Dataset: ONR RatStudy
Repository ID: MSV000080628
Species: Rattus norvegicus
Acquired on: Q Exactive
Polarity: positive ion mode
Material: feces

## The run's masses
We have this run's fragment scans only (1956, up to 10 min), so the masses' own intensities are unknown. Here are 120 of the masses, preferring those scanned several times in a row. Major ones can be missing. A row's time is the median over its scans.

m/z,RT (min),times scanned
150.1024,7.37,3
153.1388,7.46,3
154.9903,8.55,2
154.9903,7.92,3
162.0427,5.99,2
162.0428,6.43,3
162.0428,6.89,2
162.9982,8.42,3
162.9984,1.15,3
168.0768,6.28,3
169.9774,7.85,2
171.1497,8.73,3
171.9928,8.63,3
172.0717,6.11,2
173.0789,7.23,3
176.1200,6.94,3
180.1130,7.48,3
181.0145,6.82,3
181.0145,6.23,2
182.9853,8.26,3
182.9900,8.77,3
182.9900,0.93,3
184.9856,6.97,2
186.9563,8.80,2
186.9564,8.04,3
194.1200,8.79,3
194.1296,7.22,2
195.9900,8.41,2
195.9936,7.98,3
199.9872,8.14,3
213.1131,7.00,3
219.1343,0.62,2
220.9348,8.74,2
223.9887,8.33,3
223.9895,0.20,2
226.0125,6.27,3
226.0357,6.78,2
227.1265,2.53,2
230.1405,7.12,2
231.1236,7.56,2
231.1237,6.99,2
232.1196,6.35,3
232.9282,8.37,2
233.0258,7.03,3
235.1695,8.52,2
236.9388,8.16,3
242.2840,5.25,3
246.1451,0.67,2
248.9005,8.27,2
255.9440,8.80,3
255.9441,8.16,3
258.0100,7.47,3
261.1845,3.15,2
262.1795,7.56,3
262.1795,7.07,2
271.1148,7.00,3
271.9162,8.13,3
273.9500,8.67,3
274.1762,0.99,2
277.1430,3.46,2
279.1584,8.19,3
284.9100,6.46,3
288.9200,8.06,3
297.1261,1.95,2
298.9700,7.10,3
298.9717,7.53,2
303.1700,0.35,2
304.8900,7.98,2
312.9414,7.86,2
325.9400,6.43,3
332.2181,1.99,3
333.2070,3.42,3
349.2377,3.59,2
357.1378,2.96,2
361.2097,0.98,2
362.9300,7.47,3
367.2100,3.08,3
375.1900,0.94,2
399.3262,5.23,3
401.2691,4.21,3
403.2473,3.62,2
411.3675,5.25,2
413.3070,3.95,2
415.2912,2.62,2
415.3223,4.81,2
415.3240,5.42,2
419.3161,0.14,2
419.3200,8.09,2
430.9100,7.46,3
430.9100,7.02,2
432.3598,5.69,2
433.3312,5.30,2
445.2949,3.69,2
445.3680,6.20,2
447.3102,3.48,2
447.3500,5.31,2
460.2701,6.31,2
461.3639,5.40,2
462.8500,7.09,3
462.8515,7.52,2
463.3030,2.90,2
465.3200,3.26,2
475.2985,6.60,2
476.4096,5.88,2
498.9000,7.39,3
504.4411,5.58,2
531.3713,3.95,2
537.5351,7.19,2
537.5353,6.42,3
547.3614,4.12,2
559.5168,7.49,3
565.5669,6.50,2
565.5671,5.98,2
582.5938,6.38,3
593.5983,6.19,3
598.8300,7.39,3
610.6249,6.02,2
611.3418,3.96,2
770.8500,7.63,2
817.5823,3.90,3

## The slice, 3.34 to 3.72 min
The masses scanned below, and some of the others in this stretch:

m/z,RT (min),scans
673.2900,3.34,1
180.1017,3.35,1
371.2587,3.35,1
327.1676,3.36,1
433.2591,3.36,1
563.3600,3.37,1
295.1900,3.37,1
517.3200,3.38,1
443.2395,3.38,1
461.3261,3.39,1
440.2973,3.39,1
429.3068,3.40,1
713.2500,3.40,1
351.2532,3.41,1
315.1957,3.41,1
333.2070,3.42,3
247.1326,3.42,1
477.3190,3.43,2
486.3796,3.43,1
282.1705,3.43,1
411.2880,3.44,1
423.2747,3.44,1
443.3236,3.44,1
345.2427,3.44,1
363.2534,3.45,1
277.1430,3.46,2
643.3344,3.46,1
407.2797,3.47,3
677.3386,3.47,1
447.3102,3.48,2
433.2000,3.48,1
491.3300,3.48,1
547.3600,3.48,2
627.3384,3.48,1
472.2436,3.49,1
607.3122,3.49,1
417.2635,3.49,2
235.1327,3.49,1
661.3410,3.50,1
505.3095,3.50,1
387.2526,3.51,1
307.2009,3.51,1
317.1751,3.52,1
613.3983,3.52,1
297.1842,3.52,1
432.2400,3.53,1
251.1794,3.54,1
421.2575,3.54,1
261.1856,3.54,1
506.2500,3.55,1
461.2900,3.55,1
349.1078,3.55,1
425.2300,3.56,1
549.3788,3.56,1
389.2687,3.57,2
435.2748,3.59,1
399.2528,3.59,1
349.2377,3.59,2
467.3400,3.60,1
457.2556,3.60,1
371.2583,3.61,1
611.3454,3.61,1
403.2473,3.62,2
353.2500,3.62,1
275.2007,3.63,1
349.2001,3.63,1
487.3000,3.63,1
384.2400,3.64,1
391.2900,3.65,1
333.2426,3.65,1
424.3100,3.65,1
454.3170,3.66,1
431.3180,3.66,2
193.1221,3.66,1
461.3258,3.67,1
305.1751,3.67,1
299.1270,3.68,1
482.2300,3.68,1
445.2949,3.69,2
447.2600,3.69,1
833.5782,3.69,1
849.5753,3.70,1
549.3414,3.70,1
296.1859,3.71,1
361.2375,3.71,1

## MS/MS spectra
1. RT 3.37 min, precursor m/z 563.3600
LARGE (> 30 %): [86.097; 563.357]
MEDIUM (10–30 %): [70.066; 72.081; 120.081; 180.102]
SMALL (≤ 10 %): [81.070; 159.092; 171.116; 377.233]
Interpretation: Small ions: 120.081 C8H10N+, 86.097 C5H12N+, 81.070 C6H9+, 72.081 C4H10N+, 70.066 C4H8N+. Commonly read as 120.081 (phenylalanine immonium), 86.097 (leucine or isoleucine immonium), 70.066 (proline immonium), though other structures fit.

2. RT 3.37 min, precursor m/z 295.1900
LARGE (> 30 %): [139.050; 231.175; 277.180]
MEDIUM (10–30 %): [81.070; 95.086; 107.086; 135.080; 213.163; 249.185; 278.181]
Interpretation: Likely formula C17H26O4 ([M+H]+, ion C17H27O4+).
Peaks:
- 277.180 C17H25O3+ (loss of H2O)
- 249.185 C16H25O2+ (loss of CH2O2)
- 231.175 C16H23O+ (loss of CH2O2 + H2O)
- 213.163 C16H21+
- 135.080 C9H11O+ (loss of C8H16O3)
- 107.086 C8H11+ (loss of C9H16O4)
- 95.086 C7H11+
- 81.070 C6H9+

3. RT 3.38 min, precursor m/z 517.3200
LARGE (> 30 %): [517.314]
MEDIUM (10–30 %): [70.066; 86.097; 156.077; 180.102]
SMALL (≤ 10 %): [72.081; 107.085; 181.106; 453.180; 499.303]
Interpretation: Small ions: 107.085 C8H11+, 86.097 C5H12N+, 72.081 C4H10N+, 70.066 C4H8N+. Commonly read as 86.097 (leucine or isoleucine immonium), 70.066 (proline immonium), though other structures fit.

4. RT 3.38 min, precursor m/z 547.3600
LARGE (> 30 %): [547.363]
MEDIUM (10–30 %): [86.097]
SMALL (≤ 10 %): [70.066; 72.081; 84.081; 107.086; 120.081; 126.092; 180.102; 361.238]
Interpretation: Small ions: 120.081 C8H10N+, 107.086 C8H11+, 86.097 C5H12N+, 84.081 C5H10N+, 72.081 C4H10N+, 70.066 C4H8N+. Commonly read as 120.081 (phenylalanine immonium), 86.097 (leucine or isoleucine immonium), 84.081 (lysine or pipecolate immonium), though other structures fit.

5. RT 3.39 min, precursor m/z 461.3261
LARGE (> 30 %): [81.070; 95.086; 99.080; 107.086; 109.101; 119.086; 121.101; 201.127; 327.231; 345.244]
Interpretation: Small ions: 121.101 C9H13+, 119.086 C9H11+, 109.101 C8H13+, 107.086 C8H11+, 95.086 C7H11+, 81.070 C6H9+.

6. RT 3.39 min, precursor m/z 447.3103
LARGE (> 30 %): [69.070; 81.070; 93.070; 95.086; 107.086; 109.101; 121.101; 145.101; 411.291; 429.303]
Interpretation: Precursor loses 2 H2O to 411.291. Small ions: 145.101 C11H13+, 121.101 C9H13+, 109.101 C8H13+, 107.086 C8H11+, 95.086 C7H11+, 93.070 C7H9+, 81.070 C6H9+, 69.070 C5H9+.

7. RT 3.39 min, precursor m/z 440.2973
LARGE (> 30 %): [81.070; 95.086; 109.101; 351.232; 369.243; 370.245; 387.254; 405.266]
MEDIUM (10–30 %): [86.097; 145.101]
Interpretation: Best ion formula, uncertain: C24H42NO6+. Likely class: Steroids and steroid derivatives. This scan alone may not settle the call.
Peaks:
- 405.266 C24H37O5+ (loss of H2O + NH3)
- 387.254 C24H35O4+ (loss of 2 H2O + NH3)
- 369.243 C24H33O3+
- 351.232 C24H31O2+
- 145.101 C11H13+
- 109.101 C8H13+
- 95.086 C7H11+
- 81.070 C6H9+

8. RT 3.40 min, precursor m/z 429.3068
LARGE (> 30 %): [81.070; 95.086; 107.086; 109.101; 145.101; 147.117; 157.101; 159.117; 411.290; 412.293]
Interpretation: Small ions: 159.117 C12H15+, 157.101 C12H13+, 147.117 C11H15+, 145.101 C11H13+, 109.101 C8H13+, 107.086 C8H11+, 95.086 C7H11+, 81.070 C6H9+.

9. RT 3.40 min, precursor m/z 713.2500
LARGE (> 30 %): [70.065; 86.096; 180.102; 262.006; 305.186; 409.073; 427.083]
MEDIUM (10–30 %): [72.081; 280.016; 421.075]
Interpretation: Small ions: 86.096 C5H12N+, 72.081 C4H10N+, 70.065 C4H8N+. Commonly read as 86.096 (leucine or isoleucine immonium), 70.065 (proline immonium), though other structures fit.

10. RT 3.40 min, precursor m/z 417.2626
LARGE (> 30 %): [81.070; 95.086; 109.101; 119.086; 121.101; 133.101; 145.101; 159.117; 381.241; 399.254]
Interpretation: Precursor loses H2O to 399.254, 2 H2O to 381.241. Small ions: 159.117 C12H15+, 145.101 C11H13+, 133.101 C10H13+, 121.101 C9H13+, 119.086 C9H11+, 109.101 C8H13+, 95.086 C7H11+, 81.070 C6H9+.

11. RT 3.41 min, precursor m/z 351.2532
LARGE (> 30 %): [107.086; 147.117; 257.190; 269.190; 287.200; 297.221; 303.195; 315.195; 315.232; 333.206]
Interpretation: Best ion formula, uncertain: C21H35O4+.
Chance of each structure for C21H34O4 [M+H]+:
- 3alpha,20alpha,21-Trihydroxy-5beta-pregnane-11-one, CC12CC(=O)C3C(CCC4CC(O)CCC43C)C1CCC2C(O)CO: 13%
- Pregnanetriolone, CC(O)C1(O)CCC2C3CCC4CC(O)CCC4(C)C3C(=O)CC21C: 6%
- something else: 81%
Peaks:
- 315.232 C21H31O2+ (loss of 2 H2O)
- 303.195 C19H27O3+
- 297.221 C21H29O+ (loss of 3 H2O)
- 287.200 C19H27O2+
- 269.190 C19H25O+
- 257.190 C18H25O+
- 147.117 C11H15+
- 107.086 C8H11+

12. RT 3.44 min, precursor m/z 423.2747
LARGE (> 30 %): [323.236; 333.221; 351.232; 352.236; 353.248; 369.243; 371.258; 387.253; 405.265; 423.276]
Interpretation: Level 3: related to the [M+H]+ ion of 3-alpha-7-beta-12-keto, CC(CCC(=O)O)C1CCC2C3C(O)CC4CC(O)CCC4(C)C3CC(=O)C12C, with +O (+15.9949 Da). Ion C24H39O6+, neutral C24H38O6. The scaffold is a hypothesis.
Peaks:
- 423.276 C24H39O6+ precursor
- 405.265 C24H37O5+ (loss of H2O)
- 387.253 C24H35O4+ (loss of 2 H2O)
- 369.243 C24H33O3+ (loss of 3 H2O)
- 351.232 C24H31O2+
- 333.221 C24H29O+
- 323.236 C23H31O+

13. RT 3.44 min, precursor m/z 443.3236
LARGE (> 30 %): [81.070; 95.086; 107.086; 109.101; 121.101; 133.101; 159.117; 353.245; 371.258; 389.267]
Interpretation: Ranked ion formulas (unconfirmed): C22H43N4O5+ 0.33. Small ions: 159.117 C12H15+, 133.101 C10H13+, 121.101 C9H13+, 109.101 C8H13+, 107.086 C8H11+, 95.086 C7H11+, 81.070 C6H9+.

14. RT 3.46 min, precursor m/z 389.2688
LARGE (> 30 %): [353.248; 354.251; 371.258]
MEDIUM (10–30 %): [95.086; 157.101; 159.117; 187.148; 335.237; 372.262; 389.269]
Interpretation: Likely formula C24H40O6 ([M+H-2H2O]+, ion C24H37O4+). Likely class: Steroids and steroid derivatives.
Chance of each structure:
- 3beta,7alpha,12alpha-Trihydroxychol-5-en-24-oic Acid, CC(CCC(=O)O)C1CCC2C3C(O)C=C4CC(O)CCC4(C)C3CC(O)C12C as [M+H-H2O]+: 11%
- CC(CCC(=O)O)C1CCC2C3C(O)C(O)C4CC(O)CCC4(C)C3CC(O)C12C as [M+H-2H2O]+: 5%
- CC(CCC(=O)O)C1CCC2C3C(=O)C(O)C4CC(O)CCC4(C)C3CCC12C as [M+H-H2O]+: 4%
- something else: 80%
Peaks:
- 389.269 C24H37O4+ precursor
- 371.258 C24H35O3+ (loss of H2O)
- 353.248 C24H33O2+ (loss of 2 H2O)
- 335.237 C24H31O+ (loss of 3 H2O)
- 187.148 C14H19+
- 159.117 C12H15+
- 157.101 C12H13+
- 95.086 C7H11+

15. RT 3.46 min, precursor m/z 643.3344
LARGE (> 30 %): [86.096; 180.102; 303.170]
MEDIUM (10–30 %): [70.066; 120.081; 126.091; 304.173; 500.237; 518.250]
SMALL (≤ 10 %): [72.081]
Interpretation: Likely formula C33H46N4O9 ([M+H]+, ion C33H47N4O9+).
Peaks:
- 500.237 C26H34N3O7+ (loss of C7H13NO2)
- 303.170 C17H23N2O3+
- 180.102 C10H14NO2+
- 126.091 C7H12NO+
- 120.081 C8H10N+
- 86.096 C5H12N+
- 72.081 C4H10N+
- 70.066 C4H8N+

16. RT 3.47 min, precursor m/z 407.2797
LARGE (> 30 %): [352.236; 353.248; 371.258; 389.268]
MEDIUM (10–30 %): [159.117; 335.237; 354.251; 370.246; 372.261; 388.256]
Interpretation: Likely formula C24H38O5 ([M+H]+, ion C24H39O5+).
Chance of each structure for C24H38O5 [M+H]+:
- CC(CCC(=O)O)C1CCC2C3C(=CC(O)C12C)C1(C)CCC(O)CC1CC3O: 6%
- CC(CCC(=O)O)C1CCC2C3C(=O)C(O)C4CC(O)CCC4(C)C3CCC12C: 5%
- 3alpha,12beta-Dihydroxy-11-oxo-5beta-cholan-24-oic Acid, CC(CCC(=O)O)C1CCC2C3CCC4CC(O)CCC4(C)C3C(=O)C(O)C12C: 4%
- something else: 85%
Peaks:
- 389.268 C24H37O4+ (loss of H2O)
- 371.258 C24H35O3+ (loss of 2 H2O)
- 353.248 C24H33O2+ (loss of 3 H2O)
- 335.237 C24H31O+
- 159.117 C12H15+

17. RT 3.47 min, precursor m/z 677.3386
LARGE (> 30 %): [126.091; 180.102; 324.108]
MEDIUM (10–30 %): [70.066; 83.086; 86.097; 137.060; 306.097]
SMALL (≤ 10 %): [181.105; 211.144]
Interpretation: Small ions: 86.097 C5H12N+, 83.086 C6H11+, 70.066 C4H8N+. Commonly read as 86.097 (leucine or isoleucine immonium), though other structures fit.

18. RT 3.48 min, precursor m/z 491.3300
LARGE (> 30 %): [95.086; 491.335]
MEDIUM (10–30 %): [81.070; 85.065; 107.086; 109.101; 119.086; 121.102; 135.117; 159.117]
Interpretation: Ranked ion formulas (unconfirmed): C28H47N2O3S+ 0.22. Small ions: 159.117 C12H15+, 135.117 C10H15+, 121.102 C9H13+, 119.086 C9H11+, 109.101 C8H13+, 107.086 C8H11+, 95.086 C7H11+, 81.070 C6H9+.

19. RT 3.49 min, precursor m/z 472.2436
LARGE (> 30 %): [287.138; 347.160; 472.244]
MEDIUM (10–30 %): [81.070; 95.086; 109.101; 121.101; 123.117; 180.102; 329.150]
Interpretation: Best ion formula, uncertain: C25H34N3O6+.
Peaks:
- 472.244 C25H34N3O6+ precursor
- 347.160 C18H23N2O5+ (loss of C7H11NO)
- 329.150 C18H21N2O4+ (loss of C7H13NO2)
- 287.138 C16H19N2O3+ (loss of C9H15NO3)
- 180.102 C10H14NO2+
- 123.117 C9H15+
- 121.101 C9H13+
- 109.101 C8H13+
- 95.086 C7H11+
- 81.070 C6H9+

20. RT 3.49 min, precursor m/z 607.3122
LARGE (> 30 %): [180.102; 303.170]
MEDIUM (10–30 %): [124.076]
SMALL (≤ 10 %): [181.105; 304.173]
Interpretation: Best ion formula, uncertain: C33H43N4O7+. Likely class: Tetrapyrroles and derivatives.
Peaks:
- 303.170 C17H23N2O3+
- 180.102 C10H14NO2+
- 124.076 C7H10NO+

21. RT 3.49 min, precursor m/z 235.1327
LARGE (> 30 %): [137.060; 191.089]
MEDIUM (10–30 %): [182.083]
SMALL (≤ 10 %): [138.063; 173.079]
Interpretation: Likely formula C14H18O3 ([M+H]+, ion C14H19O3+).
Peaks:
- 137.060 C8H9O2+ (loss of C6H10O)

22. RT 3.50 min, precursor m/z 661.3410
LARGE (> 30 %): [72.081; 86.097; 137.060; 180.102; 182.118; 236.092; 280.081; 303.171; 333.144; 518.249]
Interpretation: Best ion formula, uncertain: C33H49N4O10+.
Peaks:
- 518.249 C26H36N3O8+ (loss of C7H13NO2)
- 333.144 C17H21N2O5+
- 303.171 C17H23N2O3+
- 280.081 C13H14NO6+
- 236.092 C12H14NO4+
- 182.118 C10H16NO2+
- 180.102 C10H14NO2+
- 137.060 C8H9O2+
- 86.097 C5H12N+
- 72.081 C4H10N+

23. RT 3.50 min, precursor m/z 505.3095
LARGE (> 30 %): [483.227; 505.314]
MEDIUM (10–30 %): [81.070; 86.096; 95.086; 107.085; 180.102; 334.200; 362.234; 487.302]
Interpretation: Small ions: 107.085 C8H11+, 95.086 C7H11+, 86.096 C5H12N+, 81.070 C6H9+. Commonly read as 86.096 (leucine or isoleucine immonium), though other structures fit.

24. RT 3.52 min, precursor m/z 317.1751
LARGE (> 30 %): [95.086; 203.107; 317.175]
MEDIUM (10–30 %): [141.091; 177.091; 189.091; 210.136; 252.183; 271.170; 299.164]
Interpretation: Ion formula C19H25O4+; adduct and structure open.
Peaks:
- 317.175 C19H25O4+ precursor
- 299.164 C19H23O3+ (loss of H2O)
- 271.170 C18H23O2+ (loss of CH2O2)
- 203.107 C13H15O2+ (loss of C6H10O2)
- 189.091 C12H13O2+ (loss of C7H12O2)
- 177.091 C11H13O2+ (loss of C8H12O2)
- 141.091 C8H13O2+ (loss of C11H12O2)
- 95.086 C7H11+

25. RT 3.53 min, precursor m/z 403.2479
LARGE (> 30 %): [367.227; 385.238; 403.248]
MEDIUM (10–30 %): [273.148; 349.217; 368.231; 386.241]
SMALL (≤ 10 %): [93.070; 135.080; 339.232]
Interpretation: Ion formula C24H35O5+; adduct and structure open. This scan alone may not settle the call.
Peaks:
- 403.248 C24H35O5+ precursor
- 385.238 C24H33O4+ (loss of H2O)
- 367.227 C24H31O3+ (loss of 2 H2O)
- 349.217 C24H29O2+ (loss of 3 H2O)
- 339.232 C23H31O2+ (loss of CH2O2 + H2O)
- 273.148 C17H21O3+ (loss of C7H14O2)
- 135.080 C9H11O+
- 93.070 C7H9+

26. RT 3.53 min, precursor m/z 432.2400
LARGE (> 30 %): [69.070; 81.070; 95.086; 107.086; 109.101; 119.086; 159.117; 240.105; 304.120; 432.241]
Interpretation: Best ion formula, uncertain: C21H38NO6S+.
Peaks:
- 432.241 C21H38NO6S+ precursor
- 304.120 C13H22NO5S+ (loss of C8H16O)
- 240.105 C12H18NO2S+ (loss of C9H20O4)
- 159.117 C12H15+
- 119.086 C9H11+
- 109.101 C8H13+
- 107.086 C8H11+
- 95.086 C7H11+
- 81.070 C6H9+
- 69.070 C5H9+

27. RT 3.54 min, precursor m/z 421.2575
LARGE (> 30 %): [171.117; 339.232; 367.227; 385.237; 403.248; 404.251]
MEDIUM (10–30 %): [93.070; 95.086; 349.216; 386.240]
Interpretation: Level 3: related to the [M+H]+ ion of Digitoxigenin, CC12CCC(O)CC1CCC1C2CCC2(C)C(C3=CC(=O)OC3)CCC12O, with +CH2O2 (+46.0055 Da). Ion C24H37O6+, neutral C24H36O6. The scaffold is a hypothesis.
Peaks:
- 403.248 C24H35O5+ (loss of H2O)
- 385.237 C24H33O4+ (loss of 2 H2O)
- 367.227 C24H31O3+ (loss of 3 H2O)
- 339.232 C23H31O2+
- 171.117 C13H15+
- 95.086 C7H11+
- 93.070 C7H9+

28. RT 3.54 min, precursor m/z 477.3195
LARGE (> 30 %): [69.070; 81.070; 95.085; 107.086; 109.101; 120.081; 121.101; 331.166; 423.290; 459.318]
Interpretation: Precursor loses 3 H2O to 423.290. Small ions: 121.101 C9H13+, 120.081 C8H10N+, 109.101 C8H13+, 107.086 C8H11+, 95.085 C7H11+, 81.070 C6H9+, 69.070 C5H9+. Commonly read as 120.081 (phenylalanine immonium), though other structures fit.

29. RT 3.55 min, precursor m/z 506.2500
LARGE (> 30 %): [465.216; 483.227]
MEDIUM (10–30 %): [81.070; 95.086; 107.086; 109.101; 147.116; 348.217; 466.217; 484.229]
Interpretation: Small ions: 147.116 C11H15+, 109.101 C8H13+, 107.086 C8H11+, 95.086 C7H11+, 81.070 C6H9+.

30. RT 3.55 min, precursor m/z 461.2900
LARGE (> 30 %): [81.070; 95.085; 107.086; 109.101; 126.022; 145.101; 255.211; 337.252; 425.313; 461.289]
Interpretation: Ion formula C27H41O6+; adduct and structure open.
Peaks:
- 461.289 C27H41O6+ precursor
- 337.252 C24H33O+ (loss of C3H8O5)
- 255.211 C19H27+
- 145.101 C11H13+
- 109.101 C8H13+
- 107.086 C8H11+
- 95.085 C7H11+
- 81.070 C6H9+

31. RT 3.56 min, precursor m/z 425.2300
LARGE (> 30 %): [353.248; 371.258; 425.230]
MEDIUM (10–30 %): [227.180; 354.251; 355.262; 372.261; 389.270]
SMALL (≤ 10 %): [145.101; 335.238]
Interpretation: Tentatively Dehydrocholic acid, CC(CCC(=O)O)C1CCC2C3C(=O)CC4CC(=O)CCC4(C)C3CC(=O)C12C or a related isomer (C24H34O5, [M+Na]+).
Chance of each structure for C24H34O5 [M+Na]+:
- Dehydrocholic acid, CC(CCC(=O)O)C1CCC2C3C(=O)CC4CC(=O)CCC4(C)C3CC(=O)C12C: 11%
- Telocinobufagin, CC12CCC(O)CC1(O)CCC1C2CCC2(C)C(c3ccc(=O)oc3)CCC12O: 8%
- Gamabufotalin, CC12CCC(O)CC1CCC1C2C(O)CC2(C)C(c3ccc(=O)oc3)CCC12O: 8%
- 12alpha-hydroxybufalin, CC12CCC(O)CC1CCC1C2CC(O)C2(C)C(c3ccc(=O)oc3)CCC12O: 6%
- Bufogenin B, CC12CCC(O)CC1CCC1C2CCC2(C)C(c3ccc(=O)oc3)C(O)CC12O: 5%
- something else: 62%
Peaks:
- 425.230 C24H34NaO5+ precursor
- 227.180 C17H23+ (loss of C7H11NaO5)
- 145.101 C11H13+

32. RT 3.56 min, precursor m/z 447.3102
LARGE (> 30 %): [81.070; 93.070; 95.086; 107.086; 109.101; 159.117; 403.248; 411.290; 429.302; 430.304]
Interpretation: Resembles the [M+H]+ spectrum of a known compound (CC(CCC(=O)O)C1CCC2C3CC(=O)C4CC(O)CCC4(C)C3CCC12C, m/z 391.2843); the precursor differs by +C3H4O. Formula C27H42O5, [M+H]+. The formula is firmer than the structure.
Peaks:
- 429.302 C27H41O4+ (loss of H2O)
- 411.290 C27H39O3+ (loss of 2 H2O)
- 159.117 C12H15+
- 109.101 C8H13+
- 107.086 C8H11+
- 95.086 C7H11+
- 93.070 C7H9+
- 81.070 C6H9+

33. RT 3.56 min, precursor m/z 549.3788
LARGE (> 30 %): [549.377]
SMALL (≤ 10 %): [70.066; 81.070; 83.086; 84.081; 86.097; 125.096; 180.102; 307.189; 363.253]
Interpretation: Small ions: 86.097 C5H12N+, 84.081 C5H10N+, 83.086 C6H11+, 81.070 C6H9+, 70.066 C4H8N+. Commonly read as 86.097 (leucine or isoleucine immonium), 84.081 (lysine or pipecolate immonium), 70.066 (proline immonium), though other structures fit.

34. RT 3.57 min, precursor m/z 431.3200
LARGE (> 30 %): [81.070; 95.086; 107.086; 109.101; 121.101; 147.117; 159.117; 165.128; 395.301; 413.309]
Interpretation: Ion formula C27H43O4+; adduct and structure open. Likely class: Steroids and steroid derivatives.
Peaks:
- 165.128 C11H17O+
- 159.117 C12H15+
- 147.117 C11H15+
- 121.101 C9H13+
- 109.101 C8H13+
- 107.086 C8H11+
- 95.086 C7H11+
- 81.070 C6H9+

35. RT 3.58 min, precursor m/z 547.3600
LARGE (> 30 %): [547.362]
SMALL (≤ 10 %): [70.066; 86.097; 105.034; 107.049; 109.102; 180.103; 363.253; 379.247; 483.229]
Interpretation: Small ions: 109.102 C8H13+, 86.097 C5H12N+, 70.066 C4H8N+. Commonly read as 86.097 (leucine or isoleucine immonium), 70.066 (proline immonium), though other structures fit.

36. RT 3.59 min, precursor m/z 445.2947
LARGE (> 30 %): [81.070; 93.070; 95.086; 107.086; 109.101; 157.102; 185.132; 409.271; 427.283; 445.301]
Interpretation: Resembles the [M+H]+ spectrum of Bufalin (CC12CCC(O)CC1CCC1C2CCC2(C)C(c3ccc(=O)oc3)CCC12O, m/z 387.2530); the precursor differs by +C3H6O. Likely C27H40O5, observed as [M+H]+. The link is tentative.
Peaks:
- 427.283 C27H39O4+ (loss of H2O)
- 409.271 C27H37O3+ (loss of 2 H2O)
- 185.132 C14H17+
- 157.102 C12H13+
- 109.101 C8H13+
- 107.086 C8H11+
- 95.086 C7H11+
- 93.070 C7H9+
- 81.070 C6H9+

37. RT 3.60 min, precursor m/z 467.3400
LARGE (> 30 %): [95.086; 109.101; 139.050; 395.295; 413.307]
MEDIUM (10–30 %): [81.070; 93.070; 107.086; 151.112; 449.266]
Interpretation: Best ion formula, uncertain: C27H47O6+.
Peaks:
- 413.307 C27H41O3+ (loss of 3 H2O)
- 395.295 C27H39O2+
- 151.112 C10H15O+
- 109.101 C8H13+
- 107.086 C8H11+
- 95.086 C7H11+
- 93.070 C7H9+
- 81.070 C6H9+

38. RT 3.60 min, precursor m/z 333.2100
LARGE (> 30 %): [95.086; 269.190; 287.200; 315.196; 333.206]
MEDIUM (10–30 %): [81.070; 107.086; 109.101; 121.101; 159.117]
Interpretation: Small ions: 159.117 C12H15+, 121.101 C9H13+, 109.101 C8H13+, 107.086 C8H11+, 95.086 C7H11+, 81.070 C6H9+.

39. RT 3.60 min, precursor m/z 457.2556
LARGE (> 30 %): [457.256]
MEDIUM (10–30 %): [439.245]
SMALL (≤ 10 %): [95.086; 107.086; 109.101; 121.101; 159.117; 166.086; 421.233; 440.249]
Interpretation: Likely formula C25H38O6 ([M+Na]+, ion C25H38NaO6+). Likely class: Prenol lipids.
Peaks:
- 457.256 C25H38NaO6+ precursor
- 439.245 C25H36NaO5+ (loss of H2O)
- 159.117 C12H15+
- 121.101 C9H13+
- 109.101 C8H13+
- 107.086 C8H11+
- 95.086 C7H11+

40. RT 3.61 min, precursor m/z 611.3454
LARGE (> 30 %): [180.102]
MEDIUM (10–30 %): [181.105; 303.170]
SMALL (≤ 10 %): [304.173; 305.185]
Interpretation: Best ion formula, uncertain: C33H47N4O7+.
Peaks:
- 305.185 C17H25N2O3+
- 303.170 C17H23N2O3+
- 180.102 C10H14NO2+

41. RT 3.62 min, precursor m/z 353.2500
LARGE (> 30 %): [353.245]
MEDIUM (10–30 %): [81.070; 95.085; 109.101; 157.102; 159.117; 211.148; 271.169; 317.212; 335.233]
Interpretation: Best ion formula, uncertain: C24H33O2+. This scan alone may not settle the call.
Peaks:
- 353.245 C24H33O2+ precursor
- 271.169 C18H23O2+ (loss of C6H10)
- 211.148 C16H19+ (loss of C8H14O2)
- 159.117 C12H15+ (loss of C12H18O2)
- 157.102 C12H13+ (loss of C12H20O2)
- 109.101 C8H13+
- 95.085 C7H11+
- 81.070 C6H9+

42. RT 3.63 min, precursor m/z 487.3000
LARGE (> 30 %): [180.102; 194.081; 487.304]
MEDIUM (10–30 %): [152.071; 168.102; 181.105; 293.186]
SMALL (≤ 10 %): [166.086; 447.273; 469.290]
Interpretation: Best ion formula, uncertain: C27H44NaO6+. This scan alone may not settle the call. Some main peaks are unassigned, so the spectrum may be mixed.

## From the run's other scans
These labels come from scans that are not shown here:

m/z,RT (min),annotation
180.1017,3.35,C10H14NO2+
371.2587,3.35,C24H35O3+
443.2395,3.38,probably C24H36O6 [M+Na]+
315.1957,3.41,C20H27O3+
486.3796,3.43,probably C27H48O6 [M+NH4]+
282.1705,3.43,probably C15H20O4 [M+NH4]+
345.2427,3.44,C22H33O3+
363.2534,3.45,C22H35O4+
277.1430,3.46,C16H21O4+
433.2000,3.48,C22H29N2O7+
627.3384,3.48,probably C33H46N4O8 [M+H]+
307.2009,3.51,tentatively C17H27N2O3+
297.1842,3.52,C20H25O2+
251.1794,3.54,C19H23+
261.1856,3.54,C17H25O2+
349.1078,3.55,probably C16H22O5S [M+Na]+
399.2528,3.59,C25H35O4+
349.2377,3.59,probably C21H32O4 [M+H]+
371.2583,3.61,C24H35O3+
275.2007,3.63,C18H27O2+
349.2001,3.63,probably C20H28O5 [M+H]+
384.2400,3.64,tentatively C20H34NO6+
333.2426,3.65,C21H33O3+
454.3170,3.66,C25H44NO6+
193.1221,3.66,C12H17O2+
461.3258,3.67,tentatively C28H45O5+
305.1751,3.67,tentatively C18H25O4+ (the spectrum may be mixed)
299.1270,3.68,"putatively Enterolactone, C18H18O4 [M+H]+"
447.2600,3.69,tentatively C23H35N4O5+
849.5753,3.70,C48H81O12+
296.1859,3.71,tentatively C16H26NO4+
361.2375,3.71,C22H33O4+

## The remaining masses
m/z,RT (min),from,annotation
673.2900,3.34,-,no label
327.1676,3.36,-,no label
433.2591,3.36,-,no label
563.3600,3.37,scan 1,no label
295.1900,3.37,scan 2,probably C17H26O4 [M+H]+
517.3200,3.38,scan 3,no label
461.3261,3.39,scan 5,no label
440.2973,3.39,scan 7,tentatively C24H42NO6+
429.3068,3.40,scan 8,no label
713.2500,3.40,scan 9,no label
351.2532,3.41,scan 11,tentatively C21H35O4+
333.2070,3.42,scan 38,no label
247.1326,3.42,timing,probably [M+H-H2O]+ of the molecule that gives 282.1705 (C15H20O4)
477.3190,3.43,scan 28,no label
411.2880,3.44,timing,probably [M+H-2H2O]+ of the molecule that gives 447.3102 (C27H42O5)
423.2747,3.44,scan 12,probably C24H38O6 [M+H]+
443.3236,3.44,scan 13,no label
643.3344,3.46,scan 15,probably C33H46N4O9 [M+H]+
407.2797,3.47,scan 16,probably C24H38O5 [M+H]+
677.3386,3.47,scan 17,no label
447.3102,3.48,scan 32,probably C27H42O5 [M+H]+
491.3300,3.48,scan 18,no label
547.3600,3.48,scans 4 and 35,no label
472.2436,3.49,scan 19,tentatively C25H34N3O6+
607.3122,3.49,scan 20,tentatively C33H43N4O7+
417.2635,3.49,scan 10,no label
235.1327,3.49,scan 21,probably C14H18O3 [M+H]+
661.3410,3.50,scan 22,tentatively C33H49N4O10+
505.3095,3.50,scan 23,no label
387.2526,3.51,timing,probably [M+H-2H2O]+ of the molecule that gives 423.2747 (C24H38O6)
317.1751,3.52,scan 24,C19H25O4+
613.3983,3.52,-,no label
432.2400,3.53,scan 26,tentatively C21H38NO6S+
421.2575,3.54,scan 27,probably C24H36O6 [M+H]+
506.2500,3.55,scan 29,no label
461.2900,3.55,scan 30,C27H41O6+
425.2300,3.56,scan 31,"tentatively Dehydrocholic acid or an isomer, C24H34O5 [M+Na]+"
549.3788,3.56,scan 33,no label
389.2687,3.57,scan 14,probably C24H40O6 [M+H-2H2O]+
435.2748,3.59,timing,probably [M+H]+ of the molecule that gives 457.2556 (C25H38O6)
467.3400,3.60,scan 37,tentatively C27H47O6+
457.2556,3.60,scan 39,probably C25H38O6 [M+Na]+
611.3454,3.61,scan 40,tentatively C33H47N4O7+
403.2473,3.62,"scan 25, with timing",probably [M+H]+ of the molecule that gives 425.2300 (tentatively Dehydrocholic acid or an isomer)
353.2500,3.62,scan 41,tentatively C24H33O2+
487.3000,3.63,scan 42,tentatively C27H44NaO6+ (the spectrum may be mixed)
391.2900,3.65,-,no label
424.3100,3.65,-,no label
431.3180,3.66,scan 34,C27H43O4+
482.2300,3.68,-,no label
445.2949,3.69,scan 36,probably C27H40O5 [M+H]+
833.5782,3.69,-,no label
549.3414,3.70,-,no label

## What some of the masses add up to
- At 3.43 min, 2 masses probably come from one molecule, C15H20O4: 282.1705 [M+NH4]+ and 247.1326 [M+H-H2O]+.
- At 3.44 min, 2 masses probably come from one molecule, C24H38O6: 423.2747 [M+H]+ and 387.2526 [M+H-2H2O]+.
- At 3.48 min, 2 masses probably come from one molecule, C27H42O5: 447.3102 [M+H]+ and 411.2880 [M+H-2H2O]+.
- At 3.56 min, 2 masses probably come from one molecule, tentatively Dehydrocholic acid or an isomer (C24H34O5): 425.2300 [M+Na]+ and 403.2473 [M+H]+.
- At 3.60 min, 2 masses probably come from one molecule, C25H38O6: 457.2556 [M+Na]+ and 435.2748 [M+H]+.